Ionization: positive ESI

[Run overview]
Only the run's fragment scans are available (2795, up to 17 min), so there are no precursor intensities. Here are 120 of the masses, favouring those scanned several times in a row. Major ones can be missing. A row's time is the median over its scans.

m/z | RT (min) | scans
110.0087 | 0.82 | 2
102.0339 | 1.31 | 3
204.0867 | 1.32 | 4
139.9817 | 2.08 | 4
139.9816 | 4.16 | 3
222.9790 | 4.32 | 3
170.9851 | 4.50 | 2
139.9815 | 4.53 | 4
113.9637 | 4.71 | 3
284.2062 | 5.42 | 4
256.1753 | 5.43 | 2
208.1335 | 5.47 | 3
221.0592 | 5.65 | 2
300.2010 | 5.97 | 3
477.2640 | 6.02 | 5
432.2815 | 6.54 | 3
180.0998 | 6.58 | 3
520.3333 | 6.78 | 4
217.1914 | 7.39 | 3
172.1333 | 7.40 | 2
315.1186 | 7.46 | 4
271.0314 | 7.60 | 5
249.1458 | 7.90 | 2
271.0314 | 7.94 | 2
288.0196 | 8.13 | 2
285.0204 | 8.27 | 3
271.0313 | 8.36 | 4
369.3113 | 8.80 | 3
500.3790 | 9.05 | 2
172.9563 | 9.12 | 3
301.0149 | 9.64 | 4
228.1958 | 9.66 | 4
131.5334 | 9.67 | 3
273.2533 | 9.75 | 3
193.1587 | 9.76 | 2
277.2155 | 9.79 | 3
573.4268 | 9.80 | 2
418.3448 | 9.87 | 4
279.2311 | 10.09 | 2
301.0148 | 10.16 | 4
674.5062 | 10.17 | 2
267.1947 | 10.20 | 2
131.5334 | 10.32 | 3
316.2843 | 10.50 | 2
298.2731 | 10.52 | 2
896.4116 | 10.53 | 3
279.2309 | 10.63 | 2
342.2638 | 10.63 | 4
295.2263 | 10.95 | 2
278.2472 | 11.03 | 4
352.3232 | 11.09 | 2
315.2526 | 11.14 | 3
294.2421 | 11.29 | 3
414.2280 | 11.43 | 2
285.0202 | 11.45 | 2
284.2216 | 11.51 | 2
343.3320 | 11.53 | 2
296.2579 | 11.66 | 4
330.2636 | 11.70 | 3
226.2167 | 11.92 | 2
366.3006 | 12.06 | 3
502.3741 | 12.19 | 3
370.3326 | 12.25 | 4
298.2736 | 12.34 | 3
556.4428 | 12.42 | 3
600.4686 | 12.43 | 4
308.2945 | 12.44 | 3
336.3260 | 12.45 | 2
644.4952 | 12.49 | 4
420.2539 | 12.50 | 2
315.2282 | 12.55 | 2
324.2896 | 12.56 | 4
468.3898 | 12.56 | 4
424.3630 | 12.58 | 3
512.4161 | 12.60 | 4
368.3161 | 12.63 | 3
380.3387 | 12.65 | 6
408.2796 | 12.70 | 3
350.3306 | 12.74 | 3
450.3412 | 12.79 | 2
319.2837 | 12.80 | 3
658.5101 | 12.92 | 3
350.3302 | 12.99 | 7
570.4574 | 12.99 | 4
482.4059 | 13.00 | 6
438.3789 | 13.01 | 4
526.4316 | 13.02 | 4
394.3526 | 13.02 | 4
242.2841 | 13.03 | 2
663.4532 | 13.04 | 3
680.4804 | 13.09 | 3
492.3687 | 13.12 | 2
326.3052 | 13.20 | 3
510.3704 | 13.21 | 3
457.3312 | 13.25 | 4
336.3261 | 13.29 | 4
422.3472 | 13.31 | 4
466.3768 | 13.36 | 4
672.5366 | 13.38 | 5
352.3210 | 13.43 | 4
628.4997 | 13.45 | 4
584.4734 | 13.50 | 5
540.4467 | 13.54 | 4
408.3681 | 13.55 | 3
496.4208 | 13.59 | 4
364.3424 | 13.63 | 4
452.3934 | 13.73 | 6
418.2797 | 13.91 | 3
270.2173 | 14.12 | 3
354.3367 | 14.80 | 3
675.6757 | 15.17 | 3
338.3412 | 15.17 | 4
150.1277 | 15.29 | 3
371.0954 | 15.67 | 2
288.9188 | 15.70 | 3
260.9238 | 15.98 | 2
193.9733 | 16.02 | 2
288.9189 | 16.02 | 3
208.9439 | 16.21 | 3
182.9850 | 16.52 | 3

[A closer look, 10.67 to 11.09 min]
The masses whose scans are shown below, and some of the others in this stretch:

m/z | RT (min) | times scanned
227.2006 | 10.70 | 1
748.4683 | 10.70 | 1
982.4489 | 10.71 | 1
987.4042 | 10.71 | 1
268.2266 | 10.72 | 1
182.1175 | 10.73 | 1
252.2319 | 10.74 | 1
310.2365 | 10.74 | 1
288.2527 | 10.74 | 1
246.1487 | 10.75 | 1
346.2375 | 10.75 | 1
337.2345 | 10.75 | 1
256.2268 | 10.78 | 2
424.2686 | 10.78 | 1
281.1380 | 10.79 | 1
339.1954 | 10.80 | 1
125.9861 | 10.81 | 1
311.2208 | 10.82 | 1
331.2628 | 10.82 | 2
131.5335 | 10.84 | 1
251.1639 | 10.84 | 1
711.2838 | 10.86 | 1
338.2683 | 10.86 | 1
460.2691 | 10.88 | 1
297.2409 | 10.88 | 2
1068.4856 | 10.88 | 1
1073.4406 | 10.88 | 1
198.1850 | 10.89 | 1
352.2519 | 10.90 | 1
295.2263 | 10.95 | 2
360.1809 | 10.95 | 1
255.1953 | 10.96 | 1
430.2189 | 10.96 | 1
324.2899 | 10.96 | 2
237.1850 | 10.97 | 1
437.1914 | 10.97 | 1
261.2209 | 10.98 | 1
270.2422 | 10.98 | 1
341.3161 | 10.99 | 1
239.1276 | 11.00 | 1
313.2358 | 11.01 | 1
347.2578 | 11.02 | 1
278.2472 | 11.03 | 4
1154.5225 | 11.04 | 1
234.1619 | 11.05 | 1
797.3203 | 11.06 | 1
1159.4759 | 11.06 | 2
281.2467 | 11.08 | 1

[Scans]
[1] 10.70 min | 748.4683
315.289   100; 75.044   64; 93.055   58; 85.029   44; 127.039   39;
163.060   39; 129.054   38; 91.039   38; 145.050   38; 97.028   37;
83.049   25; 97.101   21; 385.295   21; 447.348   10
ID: Small ions: 127.039 C6H7O3+, 97.101 C7H13+, 97.028 C5H5O2+, 93.055 C3H9O3+, 91.039 C3H7O3+, 85.029 C4H5O2+, 83.049 C5H7O+, 75.044 C3H7O2+. Candidate ion formulas, none certain: C34H70NO16+, score 0.37. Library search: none.

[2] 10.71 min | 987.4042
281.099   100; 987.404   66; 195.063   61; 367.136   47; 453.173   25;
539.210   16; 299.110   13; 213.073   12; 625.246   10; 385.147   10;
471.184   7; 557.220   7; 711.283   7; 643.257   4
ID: Ion C44H68NaO23+, likely [M+Na]+ of C44H68O23; structure open. Estimated probability 0.95.
Structure candidates for C44H68O23 [M+Na]+, most likely first:
CC(O)CC(=O)OC(C)CC(=O)OC(C)CC(=O)OC(C)CC(=O)OC(C)CC(=O)OC(C)CC(=O)OC(C)CC(=O)OC(C)CC(=O)OC(C)CC(=O)OC(C)CC(=O)OC(C)CC(=O)O (in silico) 22%
something else 78%
Annotated peaks:
m/z 195.063 C8H12NaO4+
m/z 213.073 C8H14NaO5+
m/z 281.099 C12H18NaO6+
m/z 299.110 C12H20NaO7+
m/z 367.136 C16H24NaO8+
m/z 385.147 C16H26NaO9+
m/z 987.404 C44H68NaO23+ precursor

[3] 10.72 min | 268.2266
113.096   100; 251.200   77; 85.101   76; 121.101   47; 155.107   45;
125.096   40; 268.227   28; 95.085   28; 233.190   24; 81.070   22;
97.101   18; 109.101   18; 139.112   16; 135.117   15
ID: Composition C16H30NO2+; not identified further. Estimated probability 0.98.
Annotated peaks:
m/z 81.070 C6H9+
m/z 85.101 C6H13+
m/z 95.085 C7H11+
m/z 97.101 C7H13+
m/z 109.101 C8H13+
m/z 113.096 C7H13O+
m/z 121.101 C9H13+
m/z 125.096 C8H13O+
m/z 135.117 C10H15+
m/z 139.112 C9H15O+
m/z 155.107 C9H15O2+
m/z 233.190 C16H25O+
m/z 251.200 C16H27O2+
m/z 268.227 C16H30NO2+ precursor

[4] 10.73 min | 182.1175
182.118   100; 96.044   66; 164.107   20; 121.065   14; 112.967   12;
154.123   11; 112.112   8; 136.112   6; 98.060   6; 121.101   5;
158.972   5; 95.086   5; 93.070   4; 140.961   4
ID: Composition C10H16NO2+; not identified further. Estimated probability 1.00.
Annotated peaks:
m/z 93.070 C7H9+
m/z 95.086 C7H11+
m/z 96.044 C5H6NO+
m/z 98.060 C5H8NO+
m/z 112.112 C7H14N+
m/z 121.065 C8H9O+
m/z 121.101 C9H13+
m/z 136.112 C9H14N+
m/z 154.123 C9H16NO+
m/z 164.107 C10H14NO+
m/z 182.118 C10H16NO2+ precursor

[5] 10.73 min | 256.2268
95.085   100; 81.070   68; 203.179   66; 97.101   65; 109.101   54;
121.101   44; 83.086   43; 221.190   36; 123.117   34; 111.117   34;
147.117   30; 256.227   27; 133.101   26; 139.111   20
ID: Composition C15H30NO2+; not identified further. Estimated probability 0.99.
Annotated peaks:
m/z 81.070 C6H9+
m/z 83.086 C6H11+
m/z 95.085 C7H11+
m/z 97.101 C7H13+
m/z 109.101 C8H13+
m/z 111.117 C8H15+
m/z 121.101 C9H13+
m/z 123.117 C9H15+
m/z 133.101 C10H13+
m/z 139.111 C9H15O+
m/z 203.179 C15H23+
m/z 221.190 C15H25O+
m/z 256.227 C15H30NO2+ precursor

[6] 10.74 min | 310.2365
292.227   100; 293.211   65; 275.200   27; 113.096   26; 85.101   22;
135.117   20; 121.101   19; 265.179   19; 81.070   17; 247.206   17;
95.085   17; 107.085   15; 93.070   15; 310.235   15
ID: Composition C18H32NO3+; not identified further. Estimated probability 0.99.
Annotated peaks:
m/z 81.070 C6H9+
m/z 85.101 C6H13+
m/z 93.070 C7H9+
m/z 95.085 C7H11+
m/z 107.085 C8H11+
m/z 113.096 C7H13O+
m/z 121.101 C9H13+
m/z 135.117 C10H15+
m/z 247.206 C17H27O+
m/z 265.179 C16H25O3+
m/z 275.200 C18H27O2+
m/z 292.227 C18H30NO2+
m/z 293.211 C18H29O3+
m/z 310.235 C18H32NO3+ precursor

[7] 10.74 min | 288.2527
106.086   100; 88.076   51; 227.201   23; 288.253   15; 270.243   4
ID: Lauryl diethanolamide, CCCCCCCCCCCC(=O)N(CCO)CCO or a close isomer (C16H33NO3, [M+H]+). Estimated probability 0.99.
Structure candidates for C16H33NO3 [M+H]+, most likely first:
Lauryl diethanolamide, CCCCCCCCCCCC(=O)N(CCO)CCO 16%
something else 84%
Annotated peaks:
m/z 88.076 C4H10NO+
m/z 106.086 C4H12NO2+
m/z 227.201 C14H27O2+
m/z 270.243 C16H32NO2+
m/z 288.253 C16H34NO3+ precursor

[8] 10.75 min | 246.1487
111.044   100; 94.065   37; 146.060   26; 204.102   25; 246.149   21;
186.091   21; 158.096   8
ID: Ion C15H20NO2+, likely [M+H]+ of C15H19NO2; structure open. Estimated probability 0.82.
Annotated peaks:
m/z 94.065 C6H8N+
m/z 111.044 C6H7O2+
m/z 146.060 C9H8NO+
m/z 158.096 C11H12N+
m/z 186.091 C12H12NO+
m/z 204.102 C12H14NO2+
m/z 246.149 C15H20NO2+ precursor

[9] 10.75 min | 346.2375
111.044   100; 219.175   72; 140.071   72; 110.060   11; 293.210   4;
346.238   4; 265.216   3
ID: Ion C21H32NO3+, likely [M+H]+ of C21H31NO3; structure open. Estimated probability 0.97. Likely class: Benzene and substituted derivatives.
Annotated peaks:
m/z 110.060 C6H8NO+
m/z 111.044 C6H7O2+
m/z 140.071 C7H10NO2+
m/z 219.175 C15H23O+
m/z 346.238 C21H32NO3+ precursor

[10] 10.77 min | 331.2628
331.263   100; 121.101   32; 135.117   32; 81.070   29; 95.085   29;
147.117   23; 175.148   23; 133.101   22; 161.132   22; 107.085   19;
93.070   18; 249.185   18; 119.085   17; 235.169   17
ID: A weak lead: FA 22:4;O, C22H36O3, [M+H-H2O]+. Estimated probability 0.83.
Annotated peaks:
m/z 81.070 C6H9+
m/z 93.070 C7H9+
m/z 95.085 C7H11+
m/z 107.085 C8H11+
m/z 119.085 C9H11+
m/z 121.101 C9H13+
m/z 133.101 C10H13+
m/z 135.117 C10H15+
m/z 147.117 C11H15+
m/z 161.132 C12H17+
m/z 175.148 C13H19+
m/z 235.169 C15H23O2+
m/z 249.185 C16H25O2+
m/z 331.263 C22H35O2+ precursor

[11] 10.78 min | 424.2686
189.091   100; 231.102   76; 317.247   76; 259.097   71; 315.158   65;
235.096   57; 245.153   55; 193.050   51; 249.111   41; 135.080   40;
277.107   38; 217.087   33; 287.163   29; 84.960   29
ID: Ion C23H38NO6+, likely [M+NH4]+ of C23H34O6; structure open. Estimated probability 0.85.
Annotated peaks:
m/z 135.080 C9H11O+
m/z 189.091 C12H13O2+
m/z 193.050 C10H9O4+
m/z 217.087 C13H13O3+
m/z 231.102 C14H15O3+
m/z 235.096 C13H15O4+
m/z 245.153 C16H21O2+
m/z 249.111 C14H17O4+
m/z 317.247 C21H33O2+

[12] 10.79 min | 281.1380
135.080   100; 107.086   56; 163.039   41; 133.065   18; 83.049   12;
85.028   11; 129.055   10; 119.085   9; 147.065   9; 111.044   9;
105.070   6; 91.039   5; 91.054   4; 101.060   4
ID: Tentative composition C15H21O5+. Estimated probability 0.73.
Annotated peaks:
m/z 83.049 C5H7O+
m/z 85.028 C4H5O2+
m/z 91.039 C3H7O3+
m/z 91.054 C7H7+
m/z 101.060 C5H9O2+
m/z 105.070 C8H9+
m/z 107.086 C8H11+
m/z 111.044 C6H7O2+
m/z 119.085 C9H11+
m/z 129.055 C6H9O3+
m/z 133.065 C9H9O+
m/z 135.080 C9H11O+
m/z 147.065 C6H11O4+
m/z 163.039 C9H7O3+

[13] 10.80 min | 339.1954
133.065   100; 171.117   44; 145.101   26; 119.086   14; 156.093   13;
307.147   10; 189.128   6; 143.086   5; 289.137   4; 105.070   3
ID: Composition C22H27O3+; not identified further. Estimated probability 1.00.
Annotated peaks:
m/z 119.086 C9H11+
m/z 133.065 C9H9O+
m/z 143.086 C11H11+
m/z 145.101 C11H13+
m/z 156.093 C12H12+•
m/z 171.117 C13H15+
m/z 189.128 C13H17O+

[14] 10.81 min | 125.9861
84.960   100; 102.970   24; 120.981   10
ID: Likely calcium adduct ion: CaC3H4NO2+. Estimated probability 0.65.

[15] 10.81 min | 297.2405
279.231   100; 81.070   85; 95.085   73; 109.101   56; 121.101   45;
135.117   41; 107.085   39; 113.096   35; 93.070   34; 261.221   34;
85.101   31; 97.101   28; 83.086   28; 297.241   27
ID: Composition C18H33O3+; not identified further. Estimated probability 1.00.
Annotated peaks:
m/z 81.070 C6H9+
m/z 83.086 C6H11+
m/z 85.101 C6H13+
m/z 93.070 C7H9+
m/z 95.085 C7H11+
m/z 97.101 C7H13+
m/z 107.085 C8H11+
m/z 109.101 C8H13+
m/z 113.096 C7H13O+
m/z 121.101 C9H13+
m/z 135.117 C10H15+
m/z 261.221 C18H29O+
m/z 279.231 C18H31O2+
m/z 297.241 C18H33O3+ precursor

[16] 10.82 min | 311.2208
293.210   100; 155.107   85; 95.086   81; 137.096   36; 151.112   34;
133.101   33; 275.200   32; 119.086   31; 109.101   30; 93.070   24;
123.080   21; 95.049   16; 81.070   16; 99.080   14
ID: Composition C18H31O4+; not identified further. Estimated probability 1.00.
Annotated peaks:
m/z 81.070 C6H9+
m/z 93.070 C7H9+
m/z 95.049 C6H7O+
m/z 95.086 C7H11+
m/z 99.080 C6H11O+
m/z 109.101 C8H13+
m/z 119.086 C9H11+
m/z 123.080 C8H11O+
m/z 133.101 C10H13+
m/z 137.096 C9H13O+
m/z 151.112 C10H15O+
m/z 155.107 C9H15O2+
m/z 275.200 C18H27O2+
m/z 293.210 C18H29O3+

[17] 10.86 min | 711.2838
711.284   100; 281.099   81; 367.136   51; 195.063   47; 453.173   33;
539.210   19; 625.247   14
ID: Composition C32H48NaO16+; not identified further. Estimated probability 0.99.
Annotated peaks:
m/z 195.063 C8H12NaO4+
m/z 281.099 C12H18NaO6+
m/z 367.136 C16H24NaO8+
m/z 453.173 C20H30NaO10+
m/z 711.284 C32H48NaO16+ precursor

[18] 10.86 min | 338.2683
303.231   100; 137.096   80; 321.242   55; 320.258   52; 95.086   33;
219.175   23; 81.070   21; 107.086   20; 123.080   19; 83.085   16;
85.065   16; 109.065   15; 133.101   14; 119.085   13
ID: Composition C20H36NO3+; not identified further. Estimated probability 1.00.
Annotated peaks:
m/z 81.070 C6H9+
m/z 83.085 C6H11+
m/z 85.065 C5H9O+
m/z 95.086 C7H11+
m/z 107.086 C8H11+
m/z 109.065 C7H9O+
m/z 119.085 C9H11+
m/z 123.080 C8H11O+
m/z 133.101 C10H13+
m/z 137.096 C9H13O+
m/z 219.175 C15H23O+
m/z 303.231 C20H31O2+
m/z 320.258 C20H34NO2+
m/z 321.242 C20H33O3+

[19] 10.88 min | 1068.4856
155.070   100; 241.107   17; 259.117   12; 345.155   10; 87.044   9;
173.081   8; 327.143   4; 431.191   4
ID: Ion C48H78NO25+, likely [M+NH4]+ of C48H74O25; structure open. Estimated probability 0.90.
Structure candidates for C48H74O25 [M+NH4]+, most likely first:
CC(O)CC(=O)OC(C)CC(=O)OC(C)CC(=O)OC(C)CC(=O)OC(C)CC(=O)OC(C)CC(=O)OC(C)CC(=O)OC(C)CC(=O)OC(C)CC(=O)OC(C)CC(=O)OC(C)CC(=O)OC(C)CC(=O)O (in silico) 21%
something else 79%
Annotated peaks:
m/z 87.044 C4H7O2+
m/z 155.070 C8H11O3+
m/z 173.081 C8H13O4+
m/z 241.107 C12H17O5+
m/z 259.117 C12H19O6+
m/z 327.143 C16H23O7+
m/z 345.155 C16H25O8+

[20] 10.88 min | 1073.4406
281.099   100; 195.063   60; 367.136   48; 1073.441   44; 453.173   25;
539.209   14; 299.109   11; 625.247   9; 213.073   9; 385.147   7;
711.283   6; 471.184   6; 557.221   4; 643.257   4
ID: Elutes with scan 19, and together they fit one molecule, C48H74O25, as [M+NH4]+ there and [M+Na]+ here. So this ion is probably C48H74NaO25+.
Structure candidates for C48H74O25 [M+Na]+, most likely first:
CC(O)CC(=O)OC(C)CC(=O)OC(C)CC(=O)OC(C)CC(=O)OC(C)CC(=O)OC(C)CC(=O)OC(C)CC(=O)OC(C)CC(=O)OC(C)CC(=O)OC(C)CC(=O)OC(C)CC(=O)OC(C)CC(=O)O (in silico) 22%
something else 78%
Annotated peaks:
m/z 195.063 C8H12NaO4+
m/z 213.073 C8H14NaO5+
m/z 281.099 C12H18NaO6+
m/z 299.109 C12H20NaO7+
m/z 367.136 C16H24NaO8+
m/z 1073.441 C48H74NaO25+ precursor

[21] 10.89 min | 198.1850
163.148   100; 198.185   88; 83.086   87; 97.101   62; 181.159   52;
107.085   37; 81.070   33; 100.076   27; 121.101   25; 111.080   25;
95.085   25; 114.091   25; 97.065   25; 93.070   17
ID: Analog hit: 3-hydroxylauric acid | CCCCCCCCCC(O)CC(=O)O | [M+H-H2O]+ | delta -0.9840 | +HN -O. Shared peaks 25, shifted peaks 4. Ion formula C12H24NO+. Reads as O replaced by NH (such as acid to amide).
Annotated peaks:
m/z 81.070 C6H9+
m/z 83.086 C6H11+
m/z 93.070 C7H9+
m/z 95.085 C7H11+
m/z 97.065 C6H9O+
m/z 97.101 C7H13+
m/z 100.076 C5H10NO+
m/z 107.085 C8H11+
m/z 111.080 C7H11O+
m/z 114.091 C6H12NO+
m/z 121.101 C9H13+
m/z 163.148 C12H19+
m/z 181.159 C12H21O+
m/z 198.185 C12H24NO+ precursor

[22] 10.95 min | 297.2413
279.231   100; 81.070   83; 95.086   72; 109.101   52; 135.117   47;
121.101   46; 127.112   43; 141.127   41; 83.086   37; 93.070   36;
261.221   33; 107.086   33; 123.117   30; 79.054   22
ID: Composition C18H33O3+; not identified further. Estimated probability 1.00.
Annotated peaks:
m/z 79.054 C6H7+
m/z 81.070 C6H9+
m/z 83.086 C6H11+
m/z 93.070 C7H9+
m/z 95.086 C7H11+
m/z 107.086 C8H11+
m/z 109.101 C8H13+
m/z 121.101 C9H13+
m/z 123.117 C9H15+
m/z 127.112 C8H15O+
m/z 135.117 C10H15+
m/z 141.127 C9H17O+
m/z 261.221 C18H29O+
m/z 279.231 C18H31O2+

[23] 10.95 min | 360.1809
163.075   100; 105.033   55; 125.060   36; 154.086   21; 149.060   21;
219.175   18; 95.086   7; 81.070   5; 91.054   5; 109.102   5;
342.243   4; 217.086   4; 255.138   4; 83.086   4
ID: Composition C20H26NO5+; not identified further. Estimated probability 0.91.
Annotated peaks:
m/z 81.070 C6H9+
m/z 91.054 C7H7+
m/z 95.086 C7H11+
m/z 105.033 C7H5O+
m/z 109.102 C8H13+
m/z 125.060 C7H9O2+
m/z 149.060 C9H9O2+
m/z 154.086 C8H12NO2+
m/z 163.075 C10H11O2+
m/z 219.175 C15H23O+

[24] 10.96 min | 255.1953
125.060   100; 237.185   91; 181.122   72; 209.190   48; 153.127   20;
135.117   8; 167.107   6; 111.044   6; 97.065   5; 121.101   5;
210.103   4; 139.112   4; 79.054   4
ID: Composition C15H27O3+; not identified further. Estimated probability 0.99.
Annotated peaks:
m/z 97.065 C6H9O+
m/z 111.044 C6H7O2+
m/z 121.101 C9H13+
m/z 125.060 C7H9O2+
m/z 135.117 C10H15+
m/z 153.127 C10H17O+
m/z 167.107 C10H15O2+
m/z 181.122 C11H17O2+
m/z 209.190 C14H25O+
m/z 237.185 C15H25O2+

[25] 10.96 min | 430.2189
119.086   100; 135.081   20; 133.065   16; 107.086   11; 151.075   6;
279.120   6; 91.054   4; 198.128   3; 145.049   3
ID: Ion C24H32NO6+, likely [M+NH4]+ of C24H28O6; structure open. Estimated probability 0.82.
Annotated peaks:
m/z 91.054 C7H7+
m/z 107.086 C8H11+
m/z 119.086 C9H11+
m/z 133.065 C9H9O+
m/z 135.081 C9H11O+
m/z 151.075 C9H11O2+

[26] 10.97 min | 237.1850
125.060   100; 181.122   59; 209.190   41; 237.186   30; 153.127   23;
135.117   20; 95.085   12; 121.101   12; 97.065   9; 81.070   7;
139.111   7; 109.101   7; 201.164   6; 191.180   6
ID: Composition C15H25O2+; not identified further. Estimated probability 1.00.
Annotated peaks:
m/z 81.070 C6H9+
m/z 95.085 C7H11+
m/z 97.065 C6H9O+
m/z 109.101 C8H13+
m/z 121.101 C9H13+
m/z 125.060 C7H9O2+
m/z 135.117 C10H15+
m/z 139.111 C9H15O+
m/z 153.127 C10H17O+
m/z 181.122 C11H17O2+
m/z 191.180 C14H23+
m/z 201.164 C15H21+
m/z 209.190 C14H25O+
m/z 237.186 C15H25O2+ precursor

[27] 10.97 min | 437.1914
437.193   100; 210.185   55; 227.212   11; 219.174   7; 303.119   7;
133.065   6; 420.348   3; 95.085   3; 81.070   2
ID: Candidate ion formulas, none certain: C21H29N2O8+, score 0.53. If C21H29N2O8+: peaks explained: 303.119 C12H19N2O7+, 219.174 C15H23O+, 210.185 C13H24NO+, 133.065 C9H9O+, 95.085 C7H11+. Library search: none.

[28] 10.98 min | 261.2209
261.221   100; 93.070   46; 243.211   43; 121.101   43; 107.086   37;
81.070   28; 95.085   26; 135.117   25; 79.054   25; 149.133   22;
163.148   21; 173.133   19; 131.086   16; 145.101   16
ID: Composition C18H29O+; not identified further. Estimated probability 1.00. Likely class: Fatty Acyls.
Annotated peaks:
m/z 79.054 C6H7+
m/z 81.070 C6H9+
m/z 93.070 C7H9+
m/z 95.085 C7H11+
m/z 107.086 C8H11+
m/z 121.101 C9H13+
m/z 131.086 C10H11+
m/z 135.117 C10H15+
m/z 145.101 C11H13+
m/z 149.133 C11H17+
m/z 163.148 C12H19+
m/z 173.133 C13H17+
m/z 243.211 C18H27+
m/z 261.221 C18H29O+ precursor

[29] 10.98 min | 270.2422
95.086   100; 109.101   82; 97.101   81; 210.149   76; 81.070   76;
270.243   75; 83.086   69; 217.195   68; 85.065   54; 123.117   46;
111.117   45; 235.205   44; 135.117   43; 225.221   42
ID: Composition C16H32NO2+; not identified further. Estimated probability 0.99.
Annotated peaks:
m/z 81.070 C6H9+
m/z 83.086 C6H11+
m/z 85.065 C5H9O+
m/z 95.086 C7H11+
m/z 97.101 C7H13+
m/z 109.101 C8H13+
m/z 111.117 C8H15+
m/z 123.117 C9H15+
m/z 135.117 C10H15+
m/z 217.195 C16H25+
m/z 225.221 C15H29O+
m/z 235.205 C16H27O+
m/z 270.243 C16H32NO2+ precursor

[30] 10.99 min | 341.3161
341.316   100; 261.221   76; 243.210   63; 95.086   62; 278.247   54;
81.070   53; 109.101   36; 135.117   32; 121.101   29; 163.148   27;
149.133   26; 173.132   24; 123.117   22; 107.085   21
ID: Tentative composition C20H41N2O2+. Another ion of the same compound would help confirm this. Estimated probability 0.59.
Annotated peaks:
m/z 81.070 C6H9+
m/z 95.086 C7H11+
m/z 107.085 C8H11+
m/z 109.101 C8H13+
m/z 121.101 C9H13+
m/z 123.117 C9H15+
m/z 135.117 C10H15+
m/z 149.133 C11H17+
m/z 163.148 C12H19+
m/z 173.132 C13H17+
m/z 278.247 C18H32NO+
m/z 341.316 C20H41N2O2+ precursor

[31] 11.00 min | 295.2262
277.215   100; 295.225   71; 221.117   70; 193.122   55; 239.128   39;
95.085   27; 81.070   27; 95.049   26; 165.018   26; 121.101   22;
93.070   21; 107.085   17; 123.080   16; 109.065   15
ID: Composition C18H31O3+; not identified further. Estimated probability 1.00.
Annotated peaks:
m/z 81.070 C6H9+
m/z 93.070 C7H9+
m/z 95.049 C6H7O+
m/z 95.085 C7H11+
m/z 107.085 C8H11+
m/z 109.065 C7H9O+
m/z 121.101 C9H13+
m/z 123.080 C8H11O+
m/z 193.122 C12H17O2+
m/z 277.215 C18H29O2+
m/z 295.225 C18H31O3+ precursor

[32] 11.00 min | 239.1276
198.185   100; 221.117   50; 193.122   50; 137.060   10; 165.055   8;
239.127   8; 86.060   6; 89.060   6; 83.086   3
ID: Ion C13H19O4+, likely [M+H]+ of C13H18O4; structure open. Some main peaks are unassigned, so the spectrum may be mixed.

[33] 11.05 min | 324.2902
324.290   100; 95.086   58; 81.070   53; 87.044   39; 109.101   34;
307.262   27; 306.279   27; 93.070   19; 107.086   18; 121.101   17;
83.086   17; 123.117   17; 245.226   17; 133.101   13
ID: Composition C20H38NO2+; not identified further. Estimated probability 1.00.
Annotated peaks:
m/z 81.070 C6H9+
m/z 83.086 C6H11+
m/z 87.044 C4H7O2+
m/z 93.070 C7H9+
m/z 95.086 C7H11+
m/z 107.086 C8H11+
m/z 109.101 C8H13+
m/z 121.101 C9H13+
m/z 123.117 C9H15+
m/z 133.101 C10H13+
m/z 245.226 C18H29+
m/z 306.279 C20H36NO+
m/z 307.262 C20H35O2+
m/z 324.290 C20H38NO2+ precursor

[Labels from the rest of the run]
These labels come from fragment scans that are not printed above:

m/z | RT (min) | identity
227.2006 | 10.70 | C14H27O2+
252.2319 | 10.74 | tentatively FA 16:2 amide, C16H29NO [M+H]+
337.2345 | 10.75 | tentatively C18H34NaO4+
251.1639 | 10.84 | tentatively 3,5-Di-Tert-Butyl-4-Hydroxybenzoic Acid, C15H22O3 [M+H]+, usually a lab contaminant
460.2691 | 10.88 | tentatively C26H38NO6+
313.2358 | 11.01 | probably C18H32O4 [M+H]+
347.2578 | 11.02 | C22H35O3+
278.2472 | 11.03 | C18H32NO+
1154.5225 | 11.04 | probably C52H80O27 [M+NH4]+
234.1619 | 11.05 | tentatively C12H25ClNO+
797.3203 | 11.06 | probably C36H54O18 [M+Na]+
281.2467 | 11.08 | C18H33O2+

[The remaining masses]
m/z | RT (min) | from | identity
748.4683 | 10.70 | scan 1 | unassigned
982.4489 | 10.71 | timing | probably [M+NH4]+ of the molecule that gives 987.4042 (C44H68O23)
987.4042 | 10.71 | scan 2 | probably C44H68O23 [M+Na]+
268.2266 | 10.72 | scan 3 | C16H30NO2+
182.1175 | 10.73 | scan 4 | C10H16NO2+
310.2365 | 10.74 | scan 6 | C18H32NO3+
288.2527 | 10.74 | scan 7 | Lauryl diethanolamide or an isomer, C16H33NO3 [M+H]+, usually a lab contaminant
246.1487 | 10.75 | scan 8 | probably C15H19NO2 [M+H]+
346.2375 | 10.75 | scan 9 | probably C21H31NO3 [M+H]+
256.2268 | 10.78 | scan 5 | C15H30NO2+
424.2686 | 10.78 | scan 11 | probably C23H34O6 [M+NH4]+
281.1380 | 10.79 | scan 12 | tentatively C15H21O5+
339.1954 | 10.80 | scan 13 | C22H27O3+
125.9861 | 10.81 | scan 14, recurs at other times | probably a calcium adduct ion (perhaps background, or a peak's tail)
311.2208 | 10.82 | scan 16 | C18H31O4+
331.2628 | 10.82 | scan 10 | tentatively FA 22:4;O, C22H36O3 [M+H-H2O]+
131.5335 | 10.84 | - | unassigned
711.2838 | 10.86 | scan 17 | C32H48NaO16+
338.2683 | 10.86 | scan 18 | C20H36NO3+
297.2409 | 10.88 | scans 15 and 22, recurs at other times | C18H33O3+ (perhaps background, or a peak's tail)
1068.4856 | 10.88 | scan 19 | probably C48H74O25 [M+NH4]+
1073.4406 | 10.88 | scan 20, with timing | probably [M+Na]+ of the molecule that gives 1068.4856 (C48H74O25)
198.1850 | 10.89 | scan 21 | C12H24NO+
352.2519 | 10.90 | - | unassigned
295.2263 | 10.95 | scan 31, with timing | probably [M+H-H2O]+ of the molecule that gives 313.2358 (C18H32O4)
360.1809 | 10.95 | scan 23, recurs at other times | C20H26NO5+ (perhaps background, or a peak's tail)
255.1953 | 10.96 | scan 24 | C15H27O3+
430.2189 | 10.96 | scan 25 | probably C24H28O6 [M+NH4]+
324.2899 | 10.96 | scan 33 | C20H38NO2+
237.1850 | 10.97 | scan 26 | C15H25O2+
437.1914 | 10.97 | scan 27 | unassigned
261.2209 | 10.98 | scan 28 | C18H29O+
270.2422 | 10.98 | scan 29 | C16H32NO2+
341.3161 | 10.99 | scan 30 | tentatively C20H41N2O2+
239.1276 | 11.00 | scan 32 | probably C13H18O4 [M+H]+ (the spectrum may be mixed)
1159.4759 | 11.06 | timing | probably [M+Na]+ of the molecule that gives 1154.5225 (C52H80O27)

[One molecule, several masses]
- At 10.71 min, 2 masses probably come from one molecule, C44H68O23: 987.4042 [M+Na]+ and 982.4489 [M+NH4]+.
- At 10.88 min, 2 masses probably come from one molecule, C48H74O25: 1068.4856 [M+NH4]+ and 1073.4406 [M+Na]+.
- At 11.01 min, 2 masses probably come from one molecule, C18H32O4: 313.2358 [M+H]+ and 295.2263 [M+H-H2O]+.
- At 11.04 min, 2 masses probably come from one molecule, C52H80O27: 1154.5225 [M+NH4]+ and 1159.4759 [M+Na]+.